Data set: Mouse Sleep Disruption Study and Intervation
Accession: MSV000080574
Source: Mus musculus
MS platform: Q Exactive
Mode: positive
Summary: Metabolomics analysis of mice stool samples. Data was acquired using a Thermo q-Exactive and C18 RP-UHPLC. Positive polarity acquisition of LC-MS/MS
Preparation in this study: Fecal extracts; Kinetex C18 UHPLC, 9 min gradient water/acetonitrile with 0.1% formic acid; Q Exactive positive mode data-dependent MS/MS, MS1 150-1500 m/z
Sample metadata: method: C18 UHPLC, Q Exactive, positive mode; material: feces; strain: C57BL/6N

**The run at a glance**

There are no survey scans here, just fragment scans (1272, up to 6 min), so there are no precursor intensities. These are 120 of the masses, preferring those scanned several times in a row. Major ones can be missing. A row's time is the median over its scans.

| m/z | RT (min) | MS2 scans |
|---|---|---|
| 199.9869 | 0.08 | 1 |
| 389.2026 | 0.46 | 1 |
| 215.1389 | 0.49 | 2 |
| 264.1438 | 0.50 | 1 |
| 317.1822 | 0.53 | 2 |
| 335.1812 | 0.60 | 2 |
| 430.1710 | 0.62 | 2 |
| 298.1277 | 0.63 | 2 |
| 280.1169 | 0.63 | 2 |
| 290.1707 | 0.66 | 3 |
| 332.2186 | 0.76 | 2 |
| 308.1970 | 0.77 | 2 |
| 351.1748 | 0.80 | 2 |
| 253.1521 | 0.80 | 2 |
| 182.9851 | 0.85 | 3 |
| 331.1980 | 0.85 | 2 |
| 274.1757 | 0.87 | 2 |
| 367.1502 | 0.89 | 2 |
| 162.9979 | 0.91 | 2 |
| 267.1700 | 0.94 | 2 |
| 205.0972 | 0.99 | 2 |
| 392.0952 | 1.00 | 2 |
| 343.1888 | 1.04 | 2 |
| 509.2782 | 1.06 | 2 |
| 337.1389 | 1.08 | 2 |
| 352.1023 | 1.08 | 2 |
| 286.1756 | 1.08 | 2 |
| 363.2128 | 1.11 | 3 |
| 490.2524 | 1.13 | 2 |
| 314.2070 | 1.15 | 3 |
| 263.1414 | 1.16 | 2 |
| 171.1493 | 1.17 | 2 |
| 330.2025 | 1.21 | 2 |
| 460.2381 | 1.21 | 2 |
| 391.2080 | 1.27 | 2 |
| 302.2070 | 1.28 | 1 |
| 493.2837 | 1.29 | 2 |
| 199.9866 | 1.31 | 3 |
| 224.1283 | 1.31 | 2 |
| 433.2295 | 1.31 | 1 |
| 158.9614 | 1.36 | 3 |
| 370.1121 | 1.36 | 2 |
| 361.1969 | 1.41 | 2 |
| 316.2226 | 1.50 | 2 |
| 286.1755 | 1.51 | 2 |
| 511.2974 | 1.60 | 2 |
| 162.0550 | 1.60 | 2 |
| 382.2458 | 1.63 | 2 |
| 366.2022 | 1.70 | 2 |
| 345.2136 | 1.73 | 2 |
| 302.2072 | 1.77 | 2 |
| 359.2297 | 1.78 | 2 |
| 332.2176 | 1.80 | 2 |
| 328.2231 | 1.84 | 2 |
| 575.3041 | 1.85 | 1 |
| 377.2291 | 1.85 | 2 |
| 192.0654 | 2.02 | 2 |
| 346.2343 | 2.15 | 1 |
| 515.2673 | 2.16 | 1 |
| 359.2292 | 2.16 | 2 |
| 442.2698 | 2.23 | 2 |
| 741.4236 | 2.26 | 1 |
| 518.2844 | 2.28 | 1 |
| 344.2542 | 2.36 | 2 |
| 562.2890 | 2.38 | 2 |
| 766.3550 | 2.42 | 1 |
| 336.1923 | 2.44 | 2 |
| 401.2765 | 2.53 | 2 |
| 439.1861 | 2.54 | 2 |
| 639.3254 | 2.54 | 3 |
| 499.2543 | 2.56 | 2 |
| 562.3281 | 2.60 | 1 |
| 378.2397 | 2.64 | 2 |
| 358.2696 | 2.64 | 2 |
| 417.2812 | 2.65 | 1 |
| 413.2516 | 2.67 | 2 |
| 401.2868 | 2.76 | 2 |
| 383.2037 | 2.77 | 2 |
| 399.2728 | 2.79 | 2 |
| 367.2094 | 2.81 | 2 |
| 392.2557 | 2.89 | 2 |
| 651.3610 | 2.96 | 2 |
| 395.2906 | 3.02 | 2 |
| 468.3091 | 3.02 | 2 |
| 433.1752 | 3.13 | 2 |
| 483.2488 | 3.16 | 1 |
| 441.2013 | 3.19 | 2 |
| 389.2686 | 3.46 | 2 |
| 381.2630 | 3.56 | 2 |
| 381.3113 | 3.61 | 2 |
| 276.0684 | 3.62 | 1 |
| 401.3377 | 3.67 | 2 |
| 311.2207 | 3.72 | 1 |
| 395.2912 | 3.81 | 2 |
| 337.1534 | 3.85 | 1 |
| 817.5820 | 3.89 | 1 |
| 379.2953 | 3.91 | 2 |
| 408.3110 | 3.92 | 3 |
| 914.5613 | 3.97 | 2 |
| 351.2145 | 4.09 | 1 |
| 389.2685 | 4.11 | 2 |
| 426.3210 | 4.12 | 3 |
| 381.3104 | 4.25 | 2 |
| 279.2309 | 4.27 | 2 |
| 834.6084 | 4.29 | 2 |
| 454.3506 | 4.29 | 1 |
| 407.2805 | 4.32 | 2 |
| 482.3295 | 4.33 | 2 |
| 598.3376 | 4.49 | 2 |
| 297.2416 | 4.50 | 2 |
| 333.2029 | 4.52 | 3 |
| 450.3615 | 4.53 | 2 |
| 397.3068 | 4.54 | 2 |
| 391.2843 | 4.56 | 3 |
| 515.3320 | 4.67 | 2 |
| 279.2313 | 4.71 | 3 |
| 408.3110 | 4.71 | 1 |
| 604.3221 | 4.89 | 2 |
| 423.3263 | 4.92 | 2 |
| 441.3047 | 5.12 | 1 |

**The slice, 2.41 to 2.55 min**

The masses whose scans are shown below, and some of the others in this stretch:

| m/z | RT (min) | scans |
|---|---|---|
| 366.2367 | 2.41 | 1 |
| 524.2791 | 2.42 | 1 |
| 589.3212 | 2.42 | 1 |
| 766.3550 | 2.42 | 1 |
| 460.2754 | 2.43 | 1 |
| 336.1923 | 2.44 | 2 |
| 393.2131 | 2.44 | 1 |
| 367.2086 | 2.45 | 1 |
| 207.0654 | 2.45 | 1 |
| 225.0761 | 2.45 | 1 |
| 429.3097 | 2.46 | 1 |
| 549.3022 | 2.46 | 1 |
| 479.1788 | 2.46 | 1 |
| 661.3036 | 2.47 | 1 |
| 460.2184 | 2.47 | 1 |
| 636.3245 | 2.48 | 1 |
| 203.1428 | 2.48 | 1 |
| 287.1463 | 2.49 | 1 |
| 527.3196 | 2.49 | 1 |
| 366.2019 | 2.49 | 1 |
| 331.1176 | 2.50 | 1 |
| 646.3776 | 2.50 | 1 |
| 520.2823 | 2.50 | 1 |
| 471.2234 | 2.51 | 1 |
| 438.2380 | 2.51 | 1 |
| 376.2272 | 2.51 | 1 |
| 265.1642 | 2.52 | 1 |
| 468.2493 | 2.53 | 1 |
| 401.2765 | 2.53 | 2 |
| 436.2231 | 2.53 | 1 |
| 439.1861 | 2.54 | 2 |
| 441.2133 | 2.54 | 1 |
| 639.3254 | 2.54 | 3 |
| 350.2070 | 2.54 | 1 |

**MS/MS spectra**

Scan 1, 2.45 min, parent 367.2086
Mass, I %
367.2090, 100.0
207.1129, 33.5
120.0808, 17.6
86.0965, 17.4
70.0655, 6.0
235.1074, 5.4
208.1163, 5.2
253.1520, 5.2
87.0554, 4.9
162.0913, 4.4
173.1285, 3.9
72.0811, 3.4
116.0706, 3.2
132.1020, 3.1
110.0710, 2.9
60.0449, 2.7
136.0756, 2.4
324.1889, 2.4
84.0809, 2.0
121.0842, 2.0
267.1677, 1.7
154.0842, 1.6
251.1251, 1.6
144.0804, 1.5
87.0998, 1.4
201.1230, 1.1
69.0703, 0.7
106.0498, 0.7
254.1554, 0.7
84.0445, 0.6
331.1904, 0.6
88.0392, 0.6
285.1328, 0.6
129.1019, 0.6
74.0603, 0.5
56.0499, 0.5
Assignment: By mass alone: 173.1285 C8H17N2O2+, 132.1020 C6H14NO2+, 116.0706 C5H10NO2+, 110.0710 C5H8N3+, 87.0554 C3H7N2O+, 86.0965 C5H12N+, 84.0809 C5H10N+, 72.0811 C4H10N+, 70.0655 C4H8N+, 60.0449 C2H6NO+. Often a marker: 86.0965 (leucine or isoleucine immonium), 70.0655 (proline immonium); isomers are possible. Ranked ion formulas (unconfirmed): C16H27N6O4+ 0.16. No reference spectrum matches.

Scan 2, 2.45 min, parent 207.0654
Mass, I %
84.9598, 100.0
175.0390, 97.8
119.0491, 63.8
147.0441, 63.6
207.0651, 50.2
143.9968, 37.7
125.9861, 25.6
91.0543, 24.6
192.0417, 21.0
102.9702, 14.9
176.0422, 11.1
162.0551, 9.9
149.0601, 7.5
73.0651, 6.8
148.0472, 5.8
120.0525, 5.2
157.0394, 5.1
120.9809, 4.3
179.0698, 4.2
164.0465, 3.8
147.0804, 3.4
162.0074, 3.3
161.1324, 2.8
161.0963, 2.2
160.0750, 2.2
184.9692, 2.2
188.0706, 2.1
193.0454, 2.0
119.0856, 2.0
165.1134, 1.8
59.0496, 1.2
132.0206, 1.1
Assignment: Tentatively Sinapic acid, COc1cc(C=CC(=O)O)cc(OC)c1O (C11H12O5, [M+H-H2O]+). Estimated probability 0.67. Likely class: Cinnamic acids and derivatives.
Possible structures for C11H12O5 [M+H-H2O]+ (probability):
  Sinapic acid, COc1cc(C=CC(=O)O)cc(OC)c1O 0.67
  something else 0.33
Annotated peaks:
  m/z 207.0651 precursor
  m/z 192.0417 C10H8O4+•
  m/z 179.0698 C10H11O3+ loss of CO
  m/z 175.0390 C10H7O3+ loss of CH4O
  m/z 149.0601 C9H9O2+ loss of C2H2O2
  m/z 147.0441 C9H7O2+ loss of C2H4O2
  m/z 119.0491 C8H7O+ loss of C3H4O3
  m/z 91.0543 C7H7+

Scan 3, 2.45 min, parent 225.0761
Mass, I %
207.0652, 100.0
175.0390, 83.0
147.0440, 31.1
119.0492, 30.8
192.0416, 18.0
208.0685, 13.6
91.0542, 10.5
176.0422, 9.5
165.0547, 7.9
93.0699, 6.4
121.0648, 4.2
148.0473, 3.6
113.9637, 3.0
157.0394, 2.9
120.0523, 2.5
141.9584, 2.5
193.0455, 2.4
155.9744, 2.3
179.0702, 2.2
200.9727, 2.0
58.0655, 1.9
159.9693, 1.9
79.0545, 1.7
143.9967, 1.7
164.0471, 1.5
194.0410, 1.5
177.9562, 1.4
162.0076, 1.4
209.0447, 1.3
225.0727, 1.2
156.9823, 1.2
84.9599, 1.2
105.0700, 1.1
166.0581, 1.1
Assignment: Appears at about the same time as scan 2, and the two masses fit one molecule, C11H12O5, as [M+H-H2O]+ there and [M+H]+ here. Neutral formula C11H12O5 ([M+H]+); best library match Sinapic acid, SMILES COc1cc(C=CC(=O)O)cc(OC)c1O. (Cinnamic acids and derivatives).
Annotated peaks:
  m/z 209.0447 C10H9O5+ loss of CH4
  m/z 207.0652 C11H11O4+ loss of H2O
  m/z 192.0416 C10H8O4+•
  m/z 179.0702 C10H11O3+ loss of CH2O2
  m/z 175.0390 C10H7O3+
  m/z 165.0547 C9H9O3+ loss of C2H4O2
  m/z 147.0440 C9H7O2+ coumaroyl acylium
  m/z 119.0492 C8H7O+
  m/z 93.0699 C7H9+
  m/z 91.0542 C7H7+ benzyl/tropylium

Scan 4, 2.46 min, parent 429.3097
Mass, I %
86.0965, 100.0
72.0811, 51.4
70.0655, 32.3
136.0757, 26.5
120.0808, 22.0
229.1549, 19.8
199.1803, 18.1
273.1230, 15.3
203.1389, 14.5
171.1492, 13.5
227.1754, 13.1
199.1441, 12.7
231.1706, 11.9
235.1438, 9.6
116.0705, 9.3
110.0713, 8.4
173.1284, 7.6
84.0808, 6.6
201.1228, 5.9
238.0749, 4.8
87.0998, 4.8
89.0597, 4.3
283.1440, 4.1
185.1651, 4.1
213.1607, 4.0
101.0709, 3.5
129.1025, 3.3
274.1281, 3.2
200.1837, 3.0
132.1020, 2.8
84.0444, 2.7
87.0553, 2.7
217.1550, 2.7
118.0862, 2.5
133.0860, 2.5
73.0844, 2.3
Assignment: By mass alone: 136.0757 C8H10NO+, 116.0705 C5H10NO2+, 110.0713 C5H8N3+, 86.0965 C5H12N+, 84.0808 C5H10N+, 72.0811 C4H10N+, 70.0655 C4H8N+. Often a marker: 136.0757 (tyrosine immonium), 86.0965 (leucine or isoleucine immonium), 70.0655 (proline immonium); isomers are possible. Ranked ion formulas (unconfirmed): C26H41N2O3+ 0.42. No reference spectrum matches.

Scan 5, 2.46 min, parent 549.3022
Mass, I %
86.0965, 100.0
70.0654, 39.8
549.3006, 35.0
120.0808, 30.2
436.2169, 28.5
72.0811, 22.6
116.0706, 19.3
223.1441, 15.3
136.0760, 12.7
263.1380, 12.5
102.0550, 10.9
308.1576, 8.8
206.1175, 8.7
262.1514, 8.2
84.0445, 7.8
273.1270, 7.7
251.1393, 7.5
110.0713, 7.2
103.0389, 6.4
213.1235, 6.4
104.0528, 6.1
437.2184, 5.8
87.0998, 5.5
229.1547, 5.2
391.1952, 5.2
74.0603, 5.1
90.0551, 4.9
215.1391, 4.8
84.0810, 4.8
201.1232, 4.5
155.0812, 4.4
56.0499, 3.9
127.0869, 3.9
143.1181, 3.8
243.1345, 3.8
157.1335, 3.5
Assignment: Best ion formula, uncertain: C24H42N6NaO7+. Another ion of the same compound would help confirm this. Estimated probability 0.75.
Annotated peaks:
  m/z 549.3006 precursor
  m/z 263.1380 C14H19N2O3+
  m/z 229.1547 C11H21N2O3+
  m/z 223.1441 C12H19N2O2+
  m/z 215.1391 C10H19N2O3+
  m/z 213.1235 C10H17N2O3+
  m/z 206.1175 C12H16NO2+
  m/z 201.1232 C9H17N2O3+
  m/z 155.0812 C7H11N2O2+
  m/z 136.0760 C8H10NO+
  m/z 116.0706 C5H10NO2+
  m/z 110.0713 C5H8N3+
  m/z 103.0389 C4H7O3+
  m/z 102.0550 C4H8NO2+
  m/z 90.0551 C3H8NO2+
  m/z 86.0965 C5H12N+
  m/z 84.0810 C5H10N+
  m/z 84.0445 C4H6NO+
  m/z 74.0603 C3H8NO+
  m/z 72.0811 C4H10N+
  m/z 70.0654 C4H8N+

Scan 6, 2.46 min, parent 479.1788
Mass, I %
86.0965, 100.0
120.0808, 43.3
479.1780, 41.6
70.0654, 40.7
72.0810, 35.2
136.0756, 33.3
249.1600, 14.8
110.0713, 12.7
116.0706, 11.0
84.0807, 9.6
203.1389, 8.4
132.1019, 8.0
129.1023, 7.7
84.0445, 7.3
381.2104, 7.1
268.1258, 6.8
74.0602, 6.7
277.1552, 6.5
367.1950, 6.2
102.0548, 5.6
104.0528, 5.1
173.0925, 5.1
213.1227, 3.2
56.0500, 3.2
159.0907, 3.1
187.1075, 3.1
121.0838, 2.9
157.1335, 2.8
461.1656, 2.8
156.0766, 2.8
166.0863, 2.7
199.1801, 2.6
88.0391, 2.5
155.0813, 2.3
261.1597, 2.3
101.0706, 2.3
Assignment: By mass alone: 136.0756 C8H10NO+, 132.1019 C6H14NO2+, 129.1023 C6H13N2O+, 116.0706 C5H10NO2+, 110.0713 C5H8N3+, 102.0548 C4H8NO2+, 86.0965 C5H12N+, 84.0807 C5H10N+, 84.0445 C4H6NO+, 74.0602 C3H8NO+, 72.0810 C4H10N+, 70.0654 C4H8N+. Often a marker: 136.0756 (tyrosine immonium), 86.0965 (leucine or isoleucine immonium), 70.0654 (proline immonium); isomers are possible. No formula scored well. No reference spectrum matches.

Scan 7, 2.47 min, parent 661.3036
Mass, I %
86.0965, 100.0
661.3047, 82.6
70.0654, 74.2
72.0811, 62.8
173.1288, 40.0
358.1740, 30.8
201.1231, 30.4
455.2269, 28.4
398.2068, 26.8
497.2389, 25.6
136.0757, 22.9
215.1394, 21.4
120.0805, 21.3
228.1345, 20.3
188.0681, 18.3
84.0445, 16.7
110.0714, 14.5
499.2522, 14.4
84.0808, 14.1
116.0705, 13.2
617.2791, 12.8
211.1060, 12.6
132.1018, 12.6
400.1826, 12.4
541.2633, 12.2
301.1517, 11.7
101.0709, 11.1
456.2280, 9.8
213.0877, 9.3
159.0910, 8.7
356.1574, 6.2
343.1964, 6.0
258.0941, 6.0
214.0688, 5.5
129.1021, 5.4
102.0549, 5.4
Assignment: C30H46N4NaO11+; most likely C30H46N4O11 as [M+Na]+. No structure assigned. Estimated probability 0.89.
Possible structures for C30H46N4O11 [M+Na]+ (probability):
  CC(C)CC(NC(=O)C(NCC(=O)C(O)C(O)C(O)CO)C(C)O)C(=O)NC(Cc1ccccc1)C(=O)N1CCCC1C(=O)O (in silico) 0.09
  CC(C)CC(NC(=O)C1CCCN1C(=O)C(NCC(=O)C(O)C(O)C(O)CO)C(C)O)C(=O)NC(Cc1ccccc1)C(=O)O (in silico) 0.07
  something else 0.84
Annotated peaks:
  m/z 661.3047 precursor
  m/z 499.2522 C24H36N4NaO6+
  m/z 358.1740 C17H25N3NaO4+
  m/z 356.1574 C17H23N3NaO4+
  m/z 228.1345 C10H18N3O3+
  m/z 215.1394 C10H19N2O3+
  m/z 214.0688 C7H13NNaO5+
  m/z 211.1060 C8H16N2NaO3+
  m/z 201.1231 C9H17N2O3+
  m/z 188.0681 C9H11NNaO2+
  m/z 173.1288 C8H17N2O2+
  m/z 159.0910 C10H11N2+
  m/z 136.0757 C8H10NO+
  m/z 132.1018 C6H14NO2+
  m/z 129.1021 C6H13N2O+
  m/z 116.0705 C5H10NO2+
  m/z 110.0714 C5H8N3+
  m/z 102.0549 C4H8NO2+
  m/z 101.0709 C4H9N2O+
  m/z 86.0965 C5H12N+
  m/z 84.0808 C5H10N+
  m/z 84.0445 C4H6NO+
  m/z 72.0811 C4H10N+
  m/z 70.0654 C4H8N+

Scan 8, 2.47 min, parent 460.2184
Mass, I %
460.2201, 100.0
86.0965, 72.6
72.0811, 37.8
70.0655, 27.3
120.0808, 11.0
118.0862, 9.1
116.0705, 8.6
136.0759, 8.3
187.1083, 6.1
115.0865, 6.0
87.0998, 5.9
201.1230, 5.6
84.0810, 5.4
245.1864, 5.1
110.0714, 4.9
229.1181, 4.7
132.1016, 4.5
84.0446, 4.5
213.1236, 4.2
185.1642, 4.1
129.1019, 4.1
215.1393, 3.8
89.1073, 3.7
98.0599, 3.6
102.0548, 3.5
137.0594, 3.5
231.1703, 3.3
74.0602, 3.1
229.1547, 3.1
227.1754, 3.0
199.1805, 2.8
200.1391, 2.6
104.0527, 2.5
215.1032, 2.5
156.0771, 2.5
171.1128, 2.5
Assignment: C25H31N3NaO4+; most likely C25H31N3O4 as [M+Na]+. No structure assigned. Estimated probability 0.71.
Possible structures for C25H31N3O4 [M+Na]+ (probability):
  Dicoumaroyl Spermidine, O=C(C=Cc1ccc(O)cc1)NCCCCNCCCNC(=O)C=Cc1ccc(O)cc1 0.14
  O=C1CC(c2ccc(O)cc2)NCCCN(C(=O)C=Cc2ccc(O)cc2)CCCCN1 0.13
  Lunarine, O=C1CCC23C=CC(=O)NCCCCNCCCNC(=O)C=Cc4ccc(c2c4)OC3C1 0.08
  something else 0.65
Annotated peaks:
  m/z 460.2201 precursor
  m/z 231.1703 C11H23N2O3+
  m/z 229.1547 C11H21N2O3+
  m/z 229.1181 C10H17N2O4+
  m/z 227.1754 C12H23N2O2+
  m/z 215.1393 C10H19N2O3+
  m/z 213.1236 C10H17N2O3+
  m/z 201.1230 C9H17N2O3+
  m/z 185.1642 C10H21N2O+
  m/z 137.0594 C8H9O2+
  m/z 136.0759 C8H10NO+
  m/z 132.1016 C6H14NO2+
  m/z 129.1019 C6H13N2O+
  m/z 118.0862 C5H12NO2+
  m/z 116.0705 C5H10NO2+
  m/z 115.0865 C5H11N2O+
  m/z 110.0714 C5H8N3+
  m/z 102.0548 C4H8NO2+
  m/z 98.0599 C5H8NO+
  m/z 89.1073 C4H13N2+
  m/z 86.0965 C5H12N+
  m/z 84.0810 C5H10N+
  m/z 84.0446 C4H6NO+
  m/z 74.0602 C3H8NO+
  m/z 72.0811 C4H10N+
  m/z 70.0655 C4H8N+

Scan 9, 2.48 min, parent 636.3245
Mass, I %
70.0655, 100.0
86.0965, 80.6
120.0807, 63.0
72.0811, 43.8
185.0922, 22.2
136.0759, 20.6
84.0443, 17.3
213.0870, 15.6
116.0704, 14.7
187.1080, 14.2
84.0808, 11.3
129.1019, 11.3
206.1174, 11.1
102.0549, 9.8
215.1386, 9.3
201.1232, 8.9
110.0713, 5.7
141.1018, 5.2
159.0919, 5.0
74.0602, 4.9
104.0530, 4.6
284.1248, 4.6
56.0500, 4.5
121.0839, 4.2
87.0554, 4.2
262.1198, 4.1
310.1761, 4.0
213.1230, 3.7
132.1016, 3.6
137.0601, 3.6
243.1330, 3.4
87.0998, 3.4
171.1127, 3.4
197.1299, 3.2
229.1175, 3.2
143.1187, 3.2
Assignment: Best ion formula, uncertain: C30H46N5O10+. Estimated probability 0.56.
Annotated peaks:
  m/z 310.1761 C15H24N3O4+
  m/z 284.1248 C12H18N3O5+
  m/z 215.1386 C10H19N2O3+
  m/z 213.0870 C9H13N2O4+
  m/z 206.1174 C12H16NO2+
  m/z 201.1232 C9H17N2O3+
  m/z 187.1080 C8H15N2O3+
  m/z 185.0922 C8H13N2O3+
  m/z 159.0919 C10H11N2+
  m/z 141.1018 C7H13N2O+
  m/z 136.0759 C8H10NO+
  m/z 129.1019 C6H13N2O+
  m/z 116.0704 C5H10NO2+
  m/z 110.0713 C5H8N3+
  m/z 102.0549 C4H8NO2+
  m/z 87.0554 C3H7N2O+
  m/z 86.0965 C5H12N+
  m/z 84.0808 C5H10N+
  m/z 84.0443 C4H6NO+
  m/z 74.0602 C3H8NO+
  m/z 72.0811 C4H10N+
  m/z 70.0655 C4H8N+
  m/z 56.0500 C3H6N+

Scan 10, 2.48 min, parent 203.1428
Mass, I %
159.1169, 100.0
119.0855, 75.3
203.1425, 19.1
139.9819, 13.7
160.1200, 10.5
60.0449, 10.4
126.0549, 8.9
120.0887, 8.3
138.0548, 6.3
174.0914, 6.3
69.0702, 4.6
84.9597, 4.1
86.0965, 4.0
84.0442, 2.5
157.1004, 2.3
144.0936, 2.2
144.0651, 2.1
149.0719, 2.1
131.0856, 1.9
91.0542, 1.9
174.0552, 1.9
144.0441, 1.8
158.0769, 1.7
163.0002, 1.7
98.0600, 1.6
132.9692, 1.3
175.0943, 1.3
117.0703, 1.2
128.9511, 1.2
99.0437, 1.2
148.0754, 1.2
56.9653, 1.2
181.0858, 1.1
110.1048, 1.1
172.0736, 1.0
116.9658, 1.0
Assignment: The ion is C14H19O+. This scan alone may not settle the call. Estimated probability 0.97.
Annotated peaks:
  m/z 203.1425 precursor
  m/z 159.1169 C12H15+ loss of C2H4O
  m/z 119.0855 C9H11+ loss of C5H8O
  m/z 69.0702 C5H9+

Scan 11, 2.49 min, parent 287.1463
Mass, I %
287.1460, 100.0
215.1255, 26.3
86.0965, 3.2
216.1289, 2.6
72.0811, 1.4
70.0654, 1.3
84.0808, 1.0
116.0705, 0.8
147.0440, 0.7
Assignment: By mass alone: 86.0965 C5H12N+, 72.0811 C4H10N+. No formula scored well. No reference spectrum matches.

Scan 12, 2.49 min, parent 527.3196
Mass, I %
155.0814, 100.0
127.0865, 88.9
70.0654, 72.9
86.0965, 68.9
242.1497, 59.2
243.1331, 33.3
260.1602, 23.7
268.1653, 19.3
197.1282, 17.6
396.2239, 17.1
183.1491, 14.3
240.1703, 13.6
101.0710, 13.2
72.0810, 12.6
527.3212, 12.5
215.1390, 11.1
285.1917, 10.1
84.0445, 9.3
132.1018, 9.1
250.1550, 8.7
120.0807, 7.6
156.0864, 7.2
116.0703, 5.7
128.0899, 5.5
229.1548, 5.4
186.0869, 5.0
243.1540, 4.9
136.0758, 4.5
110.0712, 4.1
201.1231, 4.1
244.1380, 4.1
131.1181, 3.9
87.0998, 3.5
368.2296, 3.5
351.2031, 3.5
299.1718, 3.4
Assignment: C24H43N6O7+; most likely C24H42N6O7 as [M+H]+. No structure assigned. Estimated probability 0.86. Likely class: Polypeptides.
Annotated peaks:
  m/z 527.3212 precursor
  m/z 396.2239 C18H30N5O5+
  m/z 285.1917 C13H25N4O3+
  m/z 268.1653 C13H22N3O3+
  m/z 260.1602 C11H22N3O4+
  m/z 250.1550 C13H20N3O2+
  m/z 243.1331 C11H19N2O4+
  m/z 242.1497 C11H20N3O3+
  m/z 240.1703 C12H22N3O2+
  m/z 229.1548 C11H21N2O3+
  m/z 215.1390 C10H19N2O3+
  m/z 201.1231 C9H17N2O3+
  m/z 197.1282 C10H17N2O2+
  m/z 186.0869 C7H12N3O3+
  m/z 183.1491 C10H19N2O+
  m/z 155.0814 C7H11N2O2+
  m/z 136.0758 C8H10NO+
  m/z 132.1018 C6H14NO2+
  m/z 127.0865 C6H11N2O+
  m/z 116.0703 C5H10NO2+
  m/z 110.0712 C5H8N3+
  m/z 101.0710 C4H9N2O+
  m/z 86.0965 C5H12N+
  m/z 84.0445 C4H6NO+
  m/z 72.0810 C4H10N+
  m/z 70.0654 C4H8N+

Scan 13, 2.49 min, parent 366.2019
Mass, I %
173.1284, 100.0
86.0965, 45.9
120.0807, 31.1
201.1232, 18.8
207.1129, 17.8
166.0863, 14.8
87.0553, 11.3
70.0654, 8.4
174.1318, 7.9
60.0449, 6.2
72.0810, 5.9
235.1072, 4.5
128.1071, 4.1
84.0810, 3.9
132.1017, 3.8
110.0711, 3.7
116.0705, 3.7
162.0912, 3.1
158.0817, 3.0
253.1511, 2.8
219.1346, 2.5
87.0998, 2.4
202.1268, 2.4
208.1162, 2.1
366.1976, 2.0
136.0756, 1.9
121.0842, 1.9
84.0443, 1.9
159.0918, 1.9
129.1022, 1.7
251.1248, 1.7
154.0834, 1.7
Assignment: C18H28N3O5+; most likely C18H27N3O5 as [M+H]+. No structure assigned. Estimated probability 0.96. Likely class: Polypeptides.
Possible structures for C18H27N3O5 [M+H]+ (probability):
  Ile-Ser-Phe, CCC(C)C(N)C(=O)NC(CO)C(=O)NC(Cc1ccccc1)C(=O)O 0.50
  Leu-Ser-Phe, CC(C)CC(N)C(=O)NC(CO)C(=O)NC(Cc1ccccc1)C(=O)O 0.12
  something else 0.38
Annotated peaks:
  m/z 235.1072 C12H15N2O3+
  m/z 207.1129 C11H15N2O2+
  m/z 201.1232 C9H17N2O3+
  m/z 173.1284 C8H17N2O2+
  m/z 166.0863 C9H12NO2+
  m/z 128.1071 C7H14NO+
  m/z 87.0553 C3H7N2O+
  m/z 86.0965 C5H12N+
  m/z 72.0810 C4H10N+
  m/z 70.0654 C4H8N+
  m/z 60.0449 C2H6NO+

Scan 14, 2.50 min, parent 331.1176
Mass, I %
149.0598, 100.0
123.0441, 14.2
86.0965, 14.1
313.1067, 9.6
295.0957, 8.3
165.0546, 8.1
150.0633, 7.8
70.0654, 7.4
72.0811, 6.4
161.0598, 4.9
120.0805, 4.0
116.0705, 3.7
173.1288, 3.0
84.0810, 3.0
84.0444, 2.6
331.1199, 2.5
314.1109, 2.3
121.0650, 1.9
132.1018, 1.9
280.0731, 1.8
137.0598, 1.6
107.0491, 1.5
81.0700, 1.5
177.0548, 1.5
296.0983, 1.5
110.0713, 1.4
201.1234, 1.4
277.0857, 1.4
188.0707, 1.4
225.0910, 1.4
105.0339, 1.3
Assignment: By mass alone: 123.0441 C7H7O2+, 86.0965 C5H12N+, 72.0811 C4H10N+, 70.0654 C4H8N+. Ranked ion formulas (unconfirmed): C10H25N2O6P2+ 0.22. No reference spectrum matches.

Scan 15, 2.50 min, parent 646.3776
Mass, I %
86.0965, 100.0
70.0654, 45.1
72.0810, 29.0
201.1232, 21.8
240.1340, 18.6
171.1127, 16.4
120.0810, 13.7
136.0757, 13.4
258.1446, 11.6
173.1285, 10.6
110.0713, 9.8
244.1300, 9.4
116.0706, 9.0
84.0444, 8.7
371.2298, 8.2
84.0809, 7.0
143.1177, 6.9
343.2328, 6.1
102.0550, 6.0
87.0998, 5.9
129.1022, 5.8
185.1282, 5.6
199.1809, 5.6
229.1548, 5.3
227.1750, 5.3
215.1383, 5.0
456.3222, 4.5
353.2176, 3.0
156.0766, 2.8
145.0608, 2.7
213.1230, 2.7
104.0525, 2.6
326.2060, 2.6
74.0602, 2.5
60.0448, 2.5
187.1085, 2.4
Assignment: By mass alone: 173.1285 C8H17N2O2+, 136.0757 C8H10NO+, 129.1022 C6H13N2O+, 116.0706 C5H10NO2+, 110.0713 C5H8N3+, 102.0550 C4H8NO2+, 86.0965 C5H12N+, 84.0809 C5H10N+, 84.0444 C4H6NO+, 72.0810 C4H10N+, 70.0654 C4H8N+. Often a marker: 86.0965 (leucine or isoleucine immonium), 70.0654 (proline immonium); isomers are possible. No formula scored well. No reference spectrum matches.

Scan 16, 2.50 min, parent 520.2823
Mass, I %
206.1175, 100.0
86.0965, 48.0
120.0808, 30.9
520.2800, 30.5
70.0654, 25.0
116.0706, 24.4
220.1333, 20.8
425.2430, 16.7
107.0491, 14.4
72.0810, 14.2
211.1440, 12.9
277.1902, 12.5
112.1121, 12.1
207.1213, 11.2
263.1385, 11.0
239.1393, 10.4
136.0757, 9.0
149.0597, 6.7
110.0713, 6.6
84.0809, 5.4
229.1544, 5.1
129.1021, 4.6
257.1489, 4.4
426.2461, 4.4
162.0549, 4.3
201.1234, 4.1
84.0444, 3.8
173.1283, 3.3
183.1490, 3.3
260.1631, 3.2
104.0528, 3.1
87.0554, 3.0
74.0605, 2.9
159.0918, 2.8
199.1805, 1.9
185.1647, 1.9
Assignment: C22H42N5O7S+; most likely C22H41N5O7S as [M+H]+. No structure assigned. This scan alone may not settle the call. Estimated probability 0.82.
Annotated peaks:
  m/z 520.2800 precursor
  m/z 425.2430 C17H37N4O6S+ loss of C5H5NO
  m/z 277.1902 C16H25N2O2+
  m/z 263.1385 C14H19N2O3+
  m/z 257.1489 C12H21N2O4+
  m/z 239.1393 C12H19N2O3+
  m/z 229.1544 C11H21N2O3+
  m/z 220.1333 C13H18NO2+
  m/z 211.1440 C11H19N2O2+
  m/z 206.1175 C12H16NO2+
  m/z 201.1234 C9H17N2O3+
  m/z 162.0549 C9H8NO2+
  m/z 149.0597 C9H9O2+
  m/z 136.0757 C8H10NO+
  m/z 129.1021 C6H13N2O+
  m/z 116.0706 C5H10NO2+
  m/z 112.1121 C7H14N+
  m/z 110.0713 C5H8N3+
  m/z 107.0491 C7H7O+
  m/z 86.0965 C5H12N+
  m/z 84.0809 C5H10N+
  m/z 72.0810 C4H10N+
  m/z 70.0654 C4H8N+

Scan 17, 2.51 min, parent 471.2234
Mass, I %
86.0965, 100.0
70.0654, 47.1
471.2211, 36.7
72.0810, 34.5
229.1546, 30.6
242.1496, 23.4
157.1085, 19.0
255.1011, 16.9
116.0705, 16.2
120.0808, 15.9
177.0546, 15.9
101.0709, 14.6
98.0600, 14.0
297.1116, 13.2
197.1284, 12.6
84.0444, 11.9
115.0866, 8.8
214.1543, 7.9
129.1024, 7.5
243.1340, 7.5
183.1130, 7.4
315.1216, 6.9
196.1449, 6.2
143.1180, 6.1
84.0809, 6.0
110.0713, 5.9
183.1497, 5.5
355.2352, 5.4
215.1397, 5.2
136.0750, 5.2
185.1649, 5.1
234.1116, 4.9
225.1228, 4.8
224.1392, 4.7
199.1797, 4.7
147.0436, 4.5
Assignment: Best ion formula, uncertain: C24H31N4O6+. Another ion of the same compound would help confirm this. Estimated probability 0.71.
Annotated peaks:
  m/z 471.2211 precursor
  m/z 315.1216 C18H19O5+
  m/z 297.1116 C18H17O4+
  m/z 255.1011 C16H15O3+
  m/z 243.1340 C11H19N2O4+
  m/z 242.1496 C11H20N3O3+
  m/z 234.1116 C13H16NO3+
  m/z 229.1546 C11H21N2O3+
  m/z 225.1228 C11H17N2O3+
  m/z 224.1392 C11H18N3O2+
  m/z 215.1397 C10H19N2O3+
  m/z 214.1543 C10H20N3O2+
  m/z 199.1797 C11H23N2O+
  m/z 197.1284 C10H17N2O2+
  m/z 196.1449 C10H18N3O+
  m/z 185.1649 C10H21N2O+
  m/z 183.1497 C10H19N2O+
  m/z 183.1130 C9H15N2O2+
  m/z 177.0546 C10H9O3+
  m/z 157.1085 C6H13N4O+
  m/z 147.0436 C9H7O2+
  m/z 143.1180 C7H15N2O+
  m/z 136.0750 C8H10NO+
  m/z 129.1024 C6H13N2O+
  m/z 116.0705 C5H10NO2+
  m/z 115.0866 C5H11N2O+
  m/z 110.0713 C5H8N3+
  m/z 101.0709 C4H9N2O+
  m/z 98.0600 C5H8NO+
  m/z 86.0965 C5H12N+
  m/z 84.0809 C5H10N+
  m/z 84.0444 C4H6NO+
  m/z 72.0810 C4H10N+
  m/z 70.0654 C4H8N+

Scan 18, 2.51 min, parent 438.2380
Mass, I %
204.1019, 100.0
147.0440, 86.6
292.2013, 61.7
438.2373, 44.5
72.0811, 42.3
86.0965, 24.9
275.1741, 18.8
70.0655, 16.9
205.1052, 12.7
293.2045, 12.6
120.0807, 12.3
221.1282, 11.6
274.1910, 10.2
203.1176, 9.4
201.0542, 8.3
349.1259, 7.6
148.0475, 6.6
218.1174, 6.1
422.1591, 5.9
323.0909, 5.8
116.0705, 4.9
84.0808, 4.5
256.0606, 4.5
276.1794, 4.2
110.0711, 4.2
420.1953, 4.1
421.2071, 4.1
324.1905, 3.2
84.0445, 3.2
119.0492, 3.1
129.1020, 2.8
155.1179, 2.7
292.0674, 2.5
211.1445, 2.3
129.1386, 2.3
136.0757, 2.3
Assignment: Appears at about the same time as scan 8, and the two masses fit one molecule, C25H31N3O4, as [M+Na]+ there and [M+H]+ here. Level 3: C25H31N3O4 | [M+H]+ | Dicoumaroyl Spermidine or isomer | C(CCCNC(=O)C=Cc1ccc(O)cc1)NCCCNC(=O)C=Cc1ccc(O)cc1. Belongs to Benzene and substituted derivatives.
Annotated peaks:
  m/z 438.2373 precursor
  m/z 292.2013 C16H26N3O2+
  m/z 275.1741 C16H23N2O2+
  m/z 274.1910 C16H24N3O+
  m/z 221.1282 C12H17N2O2+
  m/z 204.1019 C12H14NO2+
  m/z 203.1176 C12H15N2O+
  m/z 147.0440 C9H7O2+
  m/z 129.1386 C7H17N2+
  m/z 119.0492 C8H7O+
  m/z 72.0811 C4H10N+

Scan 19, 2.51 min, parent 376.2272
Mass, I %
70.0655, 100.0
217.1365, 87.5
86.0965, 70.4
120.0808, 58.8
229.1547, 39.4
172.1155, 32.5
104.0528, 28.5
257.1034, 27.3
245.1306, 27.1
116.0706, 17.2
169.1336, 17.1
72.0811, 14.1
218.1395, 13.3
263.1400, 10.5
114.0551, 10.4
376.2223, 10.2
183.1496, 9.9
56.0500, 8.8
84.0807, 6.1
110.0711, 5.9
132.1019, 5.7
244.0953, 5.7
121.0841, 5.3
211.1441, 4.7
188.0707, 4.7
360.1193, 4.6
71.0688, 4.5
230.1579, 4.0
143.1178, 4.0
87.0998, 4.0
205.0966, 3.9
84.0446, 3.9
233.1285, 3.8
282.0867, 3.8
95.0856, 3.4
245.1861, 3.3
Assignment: Best ion formula, uncertain: C17H34N3O4S+. This scan alone may not settle the call. Estimated probability 0.50.
Annotated peaks:
  m/z 376.2223 precursor
  m/z 245.1306 C11H21N2O2S+
  m/z 229.1547 C11H21N2O3+
  m/z 217.1365 C10H21N2OS+
  m/z 211.1441 C11H19N2O2+
  m/z 188.0707 C11H10NO2+
  m/z 183.1496 C10H19N2O+
  m/z 172.1155 C9H18NS+
  m/z 169.1336 C9H17N2O+
  m/z 143.1178 C7H15N2O+
  m/z 132.1019 C6H14NO2+
  m/z 116.0706 C5H10NO2+
  m/z 114.0551 C5H8NO2+
  m/z 110.0711 C5H8N3+
  m/z 104.0528 C4H10NS+
  m/z 86.0965 C5H12N+
  m/z 84.0807 C5H10N+
  m/z 72.0811 C4H10N+
  m/z 70.0655 C4H8N+
  m/z 56.0500 C3H6N+

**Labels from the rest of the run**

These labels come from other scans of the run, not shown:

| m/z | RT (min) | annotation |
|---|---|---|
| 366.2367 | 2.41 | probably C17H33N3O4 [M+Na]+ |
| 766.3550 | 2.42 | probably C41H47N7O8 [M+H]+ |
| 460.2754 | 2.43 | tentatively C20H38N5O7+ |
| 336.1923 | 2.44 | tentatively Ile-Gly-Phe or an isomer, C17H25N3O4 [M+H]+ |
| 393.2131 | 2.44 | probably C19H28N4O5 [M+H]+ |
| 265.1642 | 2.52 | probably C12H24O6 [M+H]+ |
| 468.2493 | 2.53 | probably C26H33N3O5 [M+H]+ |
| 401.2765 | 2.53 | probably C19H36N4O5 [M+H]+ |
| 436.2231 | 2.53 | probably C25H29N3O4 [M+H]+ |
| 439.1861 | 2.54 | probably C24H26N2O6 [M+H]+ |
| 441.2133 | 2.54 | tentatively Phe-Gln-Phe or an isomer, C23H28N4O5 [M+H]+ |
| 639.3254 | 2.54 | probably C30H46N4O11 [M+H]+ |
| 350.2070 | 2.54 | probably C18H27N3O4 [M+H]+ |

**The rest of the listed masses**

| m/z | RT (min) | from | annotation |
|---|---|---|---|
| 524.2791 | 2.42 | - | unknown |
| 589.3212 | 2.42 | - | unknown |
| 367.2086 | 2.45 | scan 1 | unknown |
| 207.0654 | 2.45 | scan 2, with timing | probably [M+H-H2O]+ of the molecule that gives 225.0761 (putatively Sinapic acid) |
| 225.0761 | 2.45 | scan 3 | putatively Sinapic acid, C11H12O5 [M+H]+ |
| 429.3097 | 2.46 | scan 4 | unknown |
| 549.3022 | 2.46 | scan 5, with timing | probably [M+Na]+ of the molecule that gives 527.3196 (C24H42N6O7) |
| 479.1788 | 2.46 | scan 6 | unknown |
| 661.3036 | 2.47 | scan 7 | probably C30H46N4O11 [M+Na]+ |
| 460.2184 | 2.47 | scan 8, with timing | probably [M+Na]+ of the molecule that gives 438.2380 (tentatively Dicoumaroyl Spermidine or an isomer) |
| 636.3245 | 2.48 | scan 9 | tentatively C30H46N5O10+ |
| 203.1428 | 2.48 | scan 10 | probably C14H19O+ |
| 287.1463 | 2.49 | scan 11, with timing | probably [M+Na]+ of the molecule that gives 265.1642 (C12H24O6) |
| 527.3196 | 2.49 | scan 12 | probably C24H42N6O7 [M+H]+ |
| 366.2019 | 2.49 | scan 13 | probably C18H27N3O5 [M+H]+ |
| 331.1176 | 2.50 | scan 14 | unknown |
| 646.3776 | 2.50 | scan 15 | unknown |
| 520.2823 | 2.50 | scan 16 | probably C22H41N5O7S [M+H]+ |
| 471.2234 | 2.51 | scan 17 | tentatively C24H31N4O6+ |
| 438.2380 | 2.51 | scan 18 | tentatively Dicoumaroyl Spermidine or an isomer, C25H31N3O4 [M+H]+ |
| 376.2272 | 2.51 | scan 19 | tentatively C17H34N3O4S+ |

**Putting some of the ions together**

- At 2.45 min, 2 masses probably come from one molecule, putatively Sinapic acid (C11H12O5): 225.0761 [M+H]+ and 207.0654 [M+H-H2O]+.
- At 2.49 min, 2 masses probably come from one molecule, C24H42N6O7: 527.3196 [M+H]+ and 549.3022 [M+Na]+.
- At 2.51 min, 2 masses probably come from one molecule, tentatively Dicoumaroyl Spermidine or an isomer (C25H31N3O4): 438.2380 [M+H]+ and 460.2184 [M+Na]+.
- At 2.52 min, 2 masses probably come from one molecule, C12H24O6: 265.1642 [M+H]+ and 287.1463 [M+Na]+.